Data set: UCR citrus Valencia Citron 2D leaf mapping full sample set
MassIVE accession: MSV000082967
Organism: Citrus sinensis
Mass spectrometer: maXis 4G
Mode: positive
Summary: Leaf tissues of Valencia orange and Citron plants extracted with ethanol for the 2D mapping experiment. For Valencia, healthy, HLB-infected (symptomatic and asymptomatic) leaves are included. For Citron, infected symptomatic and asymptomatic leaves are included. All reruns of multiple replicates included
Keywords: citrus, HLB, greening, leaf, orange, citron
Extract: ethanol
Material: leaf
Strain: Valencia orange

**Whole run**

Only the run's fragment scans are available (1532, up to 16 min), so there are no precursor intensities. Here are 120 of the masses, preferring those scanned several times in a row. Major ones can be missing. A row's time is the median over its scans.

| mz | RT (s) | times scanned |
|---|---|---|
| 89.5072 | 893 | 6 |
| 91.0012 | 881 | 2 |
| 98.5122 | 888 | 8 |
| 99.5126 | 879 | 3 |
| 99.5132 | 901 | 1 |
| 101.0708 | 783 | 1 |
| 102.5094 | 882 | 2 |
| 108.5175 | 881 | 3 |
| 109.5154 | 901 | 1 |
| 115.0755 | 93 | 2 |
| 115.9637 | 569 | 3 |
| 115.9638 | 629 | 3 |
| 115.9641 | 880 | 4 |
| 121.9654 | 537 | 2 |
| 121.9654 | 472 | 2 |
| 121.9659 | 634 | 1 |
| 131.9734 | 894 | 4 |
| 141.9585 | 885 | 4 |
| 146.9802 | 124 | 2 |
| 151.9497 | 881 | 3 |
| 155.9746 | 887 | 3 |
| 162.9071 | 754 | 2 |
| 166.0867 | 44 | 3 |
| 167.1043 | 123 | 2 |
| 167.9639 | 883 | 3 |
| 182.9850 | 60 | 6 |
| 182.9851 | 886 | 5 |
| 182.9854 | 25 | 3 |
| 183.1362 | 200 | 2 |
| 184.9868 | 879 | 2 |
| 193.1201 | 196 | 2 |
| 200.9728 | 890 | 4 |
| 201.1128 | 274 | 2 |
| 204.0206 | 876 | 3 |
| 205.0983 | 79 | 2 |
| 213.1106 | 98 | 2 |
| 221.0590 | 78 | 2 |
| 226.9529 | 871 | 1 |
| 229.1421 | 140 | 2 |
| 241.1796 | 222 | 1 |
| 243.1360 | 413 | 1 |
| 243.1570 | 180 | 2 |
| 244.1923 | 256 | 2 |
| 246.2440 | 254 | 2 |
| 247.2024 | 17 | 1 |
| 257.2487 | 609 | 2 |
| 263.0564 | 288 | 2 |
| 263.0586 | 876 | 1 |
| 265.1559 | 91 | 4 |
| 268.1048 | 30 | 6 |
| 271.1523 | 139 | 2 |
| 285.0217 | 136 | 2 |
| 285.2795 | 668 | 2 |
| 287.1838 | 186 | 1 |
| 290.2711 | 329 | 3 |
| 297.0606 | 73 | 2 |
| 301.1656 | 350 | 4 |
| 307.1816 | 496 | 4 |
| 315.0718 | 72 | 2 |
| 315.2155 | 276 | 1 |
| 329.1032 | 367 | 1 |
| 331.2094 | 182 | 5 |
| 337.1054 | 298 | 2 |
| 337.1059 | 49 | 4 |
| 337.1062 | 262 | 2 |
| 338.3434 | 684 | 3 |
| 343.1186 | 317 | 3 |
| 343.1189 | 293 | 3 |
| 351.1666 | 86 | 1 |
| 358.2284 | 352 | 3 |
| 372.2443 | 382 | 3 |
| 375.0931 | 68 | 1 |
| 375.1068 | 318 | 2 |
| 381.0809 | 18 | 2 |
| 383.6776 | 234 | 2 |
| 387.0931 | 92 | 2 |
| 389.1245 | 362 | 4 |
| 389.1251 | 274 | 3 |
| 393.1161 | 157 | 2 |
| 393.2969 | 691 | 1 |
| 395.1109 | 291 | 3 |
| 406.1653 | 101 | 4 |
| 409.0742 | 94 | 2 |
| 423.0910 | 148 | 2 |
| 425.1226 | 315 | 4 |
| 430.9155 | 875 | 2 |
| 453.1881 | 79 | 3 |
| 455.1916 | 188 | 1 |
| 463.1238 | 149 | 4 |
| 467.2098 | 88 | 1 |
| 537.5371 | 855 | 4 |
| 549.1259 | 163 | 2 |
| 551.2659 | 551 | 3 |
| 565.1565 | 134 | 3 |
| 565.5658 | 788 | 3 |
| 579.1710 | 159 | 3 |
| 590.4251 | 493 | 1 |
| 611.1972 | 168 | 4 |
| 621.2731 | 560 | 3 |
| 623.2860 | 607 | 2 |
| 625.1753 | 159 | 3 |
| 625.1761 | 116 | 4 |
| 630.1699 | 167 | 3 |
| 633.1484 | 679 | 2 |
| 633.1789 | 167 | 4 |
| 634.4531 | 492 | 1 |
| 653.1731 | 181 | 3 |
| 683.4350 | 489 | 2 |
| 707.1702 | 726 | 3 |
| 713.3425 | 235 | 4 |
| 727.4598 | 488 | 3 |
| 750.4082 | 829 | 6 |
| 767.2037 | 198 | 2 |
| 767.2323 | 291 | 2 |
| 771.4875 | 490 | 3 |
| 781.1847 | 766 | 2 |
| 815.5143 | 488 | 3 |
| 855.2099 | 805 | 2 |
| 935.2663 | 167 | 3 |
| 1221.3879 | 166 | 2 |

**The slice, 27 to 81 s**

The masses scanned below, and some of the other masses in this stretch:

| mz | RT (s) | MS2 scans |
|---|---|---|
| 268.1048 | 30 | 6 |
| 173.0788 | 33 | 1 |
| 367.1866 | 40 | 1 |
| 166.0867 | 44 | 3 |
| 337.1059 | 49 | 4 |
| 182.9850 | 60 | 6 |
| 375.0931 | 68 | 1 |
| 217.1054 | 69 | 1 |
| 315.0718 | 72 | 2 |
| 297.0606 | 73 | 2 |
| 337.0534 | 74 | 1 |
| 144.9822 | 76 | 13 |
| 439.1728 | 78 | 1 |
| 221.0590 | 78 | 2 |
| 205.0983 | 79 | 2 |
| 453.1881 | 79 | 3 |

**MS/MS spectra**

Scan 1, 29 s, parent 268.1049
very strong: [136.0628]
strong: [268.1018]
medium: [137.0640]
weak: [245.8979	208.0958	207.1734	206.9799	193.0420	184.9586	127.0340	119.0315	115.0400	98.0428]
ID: C10H14N5O4+; most likely C10H13N5O4 as [M+H]+. No structure assigned. Estimated probability 0.82. Class: Purine nucleosides. A better scan would help confirm this.
Annotated peaks: 115.0400 = C5H7O3+; 268.1018 = C10H14N5O4+ (precursor)
Structure candidates for C10H13N5O4 [M+H]+, most likely first: 17% Adenosine, Nc1ncnc2c1ncn2C1OC(CO)C(O)C1O; 83% none of these

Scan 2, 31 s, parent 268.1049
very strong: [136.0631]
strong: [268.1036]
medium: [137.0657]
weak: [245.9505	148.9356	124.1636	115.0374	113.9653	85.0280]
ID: [M+H]+ of C10H13N5O4; probably Adenosine, Nc1ncnc2c1ncn2C1OC(CO)C(O)C1O or a near isomer. Estimated probability 0.75.
Annotated peaks: 85.0280 = C4H5O2+; 268.1036 = C10H14N5O4+ (precursor)
Structure candidates for C10H13N5O4 [M+H]+, most likely first: 47% Adenosine, Nc1ncnc2c1ncn2C1OC(CO)C(O)C1O; 53% none of these

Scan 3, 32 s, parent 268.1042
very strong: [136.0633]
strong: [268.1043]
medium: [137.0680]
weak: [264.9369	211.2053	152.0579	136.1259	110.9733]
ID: Likely Adenosine, Nc1ncnc2c1ncn2C1OC(CO)C(O)C1O (C10H13N5O4, [M+H]+). Estimated probability 0.89.
Structure candidates for C10H13N5O4 [M+H]+, most likely first: 89% Adenosine, Nc1ncnc2c1ncn2C1OC(CO)C(O)C1O; 11% none of these

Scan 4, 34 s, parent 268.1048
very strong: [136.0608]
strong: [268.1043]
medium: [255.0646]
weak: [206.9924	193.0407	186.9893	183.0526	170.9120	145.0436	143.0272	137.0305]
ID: [M+H]+ of C10H13N5O4; probably Adenosine, Nc1ncnc2c1ncn2C1OC(CO)C(O)C1O or a near isomer. A better scan would help confirm this. Estimated probability 0.71.
Annotated peaks: 136.0608 = C5H6N5+; 268.1043 = C10H14N5O4+ (precursor)
Structure candidates for C10H13N5O4 [M+H]+, most likely first: 44% Adenosine, Nc1ncnc2c1ncn2C1OC(CO)C(O)C1O; 56% none of these

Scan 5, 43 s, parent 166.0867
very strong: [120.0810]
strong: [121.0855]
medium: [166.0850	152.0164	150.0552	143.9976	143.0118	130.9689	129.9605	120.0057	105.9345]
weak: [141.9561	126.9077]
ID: C9H12NO2+; most likely C9H11NO2 as [M+H]+. No structure assigned.

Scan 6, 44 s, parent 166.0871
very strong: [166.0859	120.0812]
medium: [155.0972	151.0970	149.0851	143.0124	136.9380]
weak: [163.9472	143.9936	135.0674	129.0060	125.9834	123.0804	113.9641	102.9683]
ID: C9H12NO2+; most likely C9H11NO2 as [M+H]+. No structure assigned. Estimated probability 0.89.
Annotated peaks: 120.0812 = C8H10N+ loss of CH2O2; 123.0804 = C8H11O+ loss of HNCO; 166.0859 = C9H12NO2+ (precursor)

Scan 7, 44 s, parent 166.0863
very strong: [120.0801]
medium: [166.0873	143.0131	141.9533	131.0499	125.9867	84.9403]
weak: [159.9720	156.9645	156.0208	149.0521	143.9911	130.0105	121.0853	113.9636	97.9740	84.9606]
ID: C9H12NO2+; most likely C9H11NO2 as [M+H]+. No structure assigned. Estimated probability 0.92.
Annotated peaks: 120.0801 = C8H10N+ loss of CH2O2; 131.0499 = C9H7O+ loss of H2O + NH3; 166.0873 = C9H12NO2+ (precursor)
Structure candidates for C9H11NO2 [M+H]+, most likely first: 33% Phenylalanine, NC(Cc1ccccc1)C(=O)O; 67% none of these

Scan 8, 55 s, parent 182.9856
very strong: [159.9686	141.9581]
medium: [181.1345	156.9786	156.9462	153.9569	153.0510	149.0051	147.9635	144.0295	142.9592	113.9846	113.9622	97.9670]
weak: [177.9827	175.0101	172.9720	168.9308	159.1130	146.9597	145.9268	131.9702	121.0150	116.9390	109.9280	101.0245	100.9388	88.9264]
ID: Reads as inorganic or metal-containing ion. A better scan would help confirm this. Estimated probability 0.75.

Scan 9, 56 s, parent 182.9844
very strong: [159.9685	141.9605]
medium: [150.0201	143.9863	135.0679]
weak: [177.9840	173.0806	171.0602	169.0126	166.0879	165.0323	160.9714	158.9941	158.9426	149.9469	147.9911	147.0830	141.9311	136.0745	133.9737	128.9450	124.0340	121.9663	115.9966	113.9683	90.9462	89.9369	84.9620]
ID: Reads as inorganic or metal-containing ion. A better scan would help confirm this. Estimated probability 0.78.

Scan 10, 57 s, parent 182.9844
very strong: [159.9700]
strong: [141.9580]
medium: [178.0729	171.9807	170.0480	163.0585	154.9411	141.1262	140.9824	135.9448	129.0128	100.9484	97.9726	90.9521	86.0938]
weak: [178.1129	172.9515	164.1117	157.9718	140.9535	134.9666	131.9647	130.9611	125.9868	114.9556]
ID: Reads as inorganic or metal-containing ion. A better scan would help confirm this. Estimated probability 0.78.

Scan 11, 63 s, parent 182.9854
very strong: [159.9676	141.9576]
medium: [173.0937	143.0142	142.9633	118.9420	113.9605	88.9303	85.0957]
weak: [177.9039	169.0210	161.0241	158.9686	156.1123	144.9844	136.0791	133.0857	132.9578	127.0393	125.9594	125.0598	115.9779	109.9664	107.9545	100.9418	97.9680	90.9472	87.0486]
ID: Reads as inorganic or metal-containing ion. A better scan would help confirm this. Estimated probability 0.74.

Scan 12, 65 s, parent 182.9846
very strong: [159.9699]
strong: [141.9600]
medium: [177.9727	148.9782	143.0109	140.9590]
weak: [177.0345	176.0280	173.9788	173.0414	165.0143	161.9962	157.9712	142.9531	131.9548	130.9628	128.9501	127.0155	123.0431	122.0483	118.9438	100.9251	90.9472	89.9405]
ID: Reads as inorganic or metal-containing ion. A better scan would help confirm this. Estimated probability 0.78.

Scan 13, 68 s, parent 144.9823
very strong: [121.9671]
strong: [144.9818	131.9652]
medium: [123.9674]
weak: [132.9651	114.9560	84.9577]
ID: Reads as inorganic or metal-containing ion. Estimated probability 0.80.

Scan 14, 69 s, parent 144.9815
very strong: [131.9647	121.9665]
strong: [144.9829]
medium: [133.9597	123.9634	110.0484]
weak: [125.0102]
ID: Reads as inorganic or metal-containing ion. Estimated probability 0.80.

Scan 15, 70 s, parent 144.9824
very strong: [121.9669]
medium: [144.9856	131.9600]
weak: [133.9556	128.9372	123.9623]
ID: Reads as inorganic or metal-containing ion. Estimated probability 0.80.

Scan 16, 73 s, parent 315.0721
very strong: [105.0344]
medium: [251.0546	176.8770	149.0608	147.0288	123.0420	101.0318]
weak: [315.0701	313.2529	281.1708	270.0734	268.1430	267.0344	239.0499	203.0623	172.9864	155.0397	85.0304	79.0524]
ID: Tentatively 2-benzoyloxy-3,4,5-trihydroxyhexanedioic acid, O=C(OC(C(=O)O)C(O)C(O)C(O)C(=O)O)c1ccccc1 (C13H14O9, [M+H]+). A better scan would help confirm this. Estimated probability 0.59.
Annotated peaks: 105.0344 = C7H5O+; 147.0288 = C5H7O5+; 251.0546 = C12H11O6+ loss of CH2O2 + H2O; 315.0701 = C13H15O9+ (precursor)
Structure candidates for C13H14O9 [M+H]+, most likely first: 59% 2-benzoyloxy-3,4,5-trihydroxyhexanedioic acid, O=C(OC(C(=O)O)C(O)C(O)C(O)C(=O)O)c1ccccc1; 41% none of these

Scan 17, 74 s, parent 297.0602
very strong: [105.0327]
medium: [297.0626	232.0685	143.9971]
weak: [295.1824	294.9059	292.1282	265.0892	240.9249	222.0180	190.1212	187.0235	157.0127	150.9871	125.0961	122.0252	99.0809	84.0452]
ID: C13H13O8+; most likely C13H12O8 as [M+H]+. No structure assigned. A better scan would help confirm this. Estimated probability 0.72.
Annotated peaks: 105.0327 = C7H5O+; 157.0127 = C6H5O5+; 187.0235 = C7H7O6+; 297.0626 = C13H13O8+ (precursor)
Structure candidates for C13H12O8 [M+H]+, most likely first: 8% 2-(2-benzoyloxy-2-oxoethyl)-2-hydroxybutanedioic acid, O=C(O)CC(O)(CC(=O)OC(=O)c1ccccc1)C(=O)O; 5% 2-benzoyloxypropane-1,2,3-tricarboxylic acid, O=C(O)CC(CC(=O)O)(OC(=O)c1ccccc1)C(=O)O; 87% none of these

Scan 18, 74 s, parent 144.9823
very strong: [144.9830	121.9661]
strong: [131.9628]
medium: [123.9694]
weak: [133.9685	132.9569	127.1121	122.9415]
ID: Reads as inorganic or metal-containing ion. Estimated probability 0.80.

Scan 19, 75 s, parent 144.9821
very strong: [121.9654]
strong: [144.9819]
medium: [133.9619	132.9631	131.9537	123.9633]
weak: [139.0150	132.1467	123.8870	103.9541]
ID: Reads as inorganic or metal-containing ion. Estimated probability 0.80.

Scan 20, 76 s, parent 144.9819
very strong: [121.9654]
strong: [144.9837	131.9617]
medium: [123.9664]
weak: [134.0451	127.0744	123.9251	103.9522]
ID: Reads as inorganic or metal-containing ion. Estimated probability 0.80.

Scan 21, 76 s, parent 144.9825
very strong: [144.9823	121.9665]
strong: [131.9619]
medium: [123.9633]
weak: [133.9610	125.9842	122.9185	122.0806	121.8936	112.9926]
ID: Reads as inorganic or metal-containing ion. Estimated probability 0.80.

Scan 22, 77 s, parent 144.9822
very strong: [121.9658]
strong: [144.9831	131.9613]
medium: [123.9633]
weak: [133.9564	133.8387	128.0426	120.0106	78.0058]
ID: Reads as inorganic or metal-containing ion. Estimated probability 0.80.

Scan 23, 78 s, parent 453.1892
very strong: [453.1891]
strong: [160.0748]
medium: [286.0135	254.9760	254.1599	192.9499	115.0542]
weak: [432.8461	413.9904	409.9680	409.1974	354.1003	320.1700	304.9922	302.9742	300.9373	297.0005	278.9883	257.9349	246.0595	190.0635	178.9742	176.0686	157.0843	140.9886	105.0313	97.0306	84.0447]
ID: Precursor loses CO2 to 409.1974.

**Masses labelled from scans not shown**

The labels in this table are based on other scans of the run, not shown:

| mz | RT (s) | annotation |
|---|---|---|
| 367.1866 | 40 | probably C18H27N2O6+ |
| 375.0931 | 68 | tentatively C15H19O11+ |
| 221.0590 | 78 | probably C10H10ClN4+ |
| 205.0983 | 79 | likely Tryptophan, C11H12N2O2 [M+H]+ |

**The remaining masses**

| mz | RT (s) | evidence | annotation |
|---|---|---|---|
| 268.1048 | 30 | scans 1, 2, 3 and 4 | likely Adenosine or an isomer, C10H13N5O4 [M+H]+ |
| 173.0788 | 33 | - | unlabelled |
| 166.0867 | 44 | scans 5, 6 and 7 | probably C9H11NO2 [M+H]+ |
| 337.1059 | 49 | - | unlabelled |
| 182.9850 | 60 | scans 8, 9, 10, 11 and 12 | probably an inorganic or metal-containing ion |
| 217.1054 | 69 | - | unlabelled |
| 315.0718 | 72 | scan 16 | tentatively 2-benzoyloxy-3,4,5-trihydroxyhexanedioic acid, C13H14O9 [M+H]+ |
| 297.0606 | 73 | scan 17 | probably C13H12O8 [M+H]+ |
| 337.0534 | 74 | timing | probably [M+Na]+ of the molecule that gives 315.0718 (C13H14O9) |
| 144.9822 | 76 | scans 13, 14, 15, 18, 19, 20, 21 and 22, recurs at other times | probably an inorganic or metal-containing ion (perhaps background, or a peak's tail) |
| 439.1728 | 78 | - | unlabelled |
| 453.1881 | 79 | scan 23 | unlabelled |

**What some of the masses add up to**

- At 72 s, 2 masses probably come from one molecule, tentatively 2-benzoyloxy-3,4,5-trihydroxyhexanedioic acid (C13H14O9): 315.0718 [M+H]+ and 337.0534 [M+Na]+.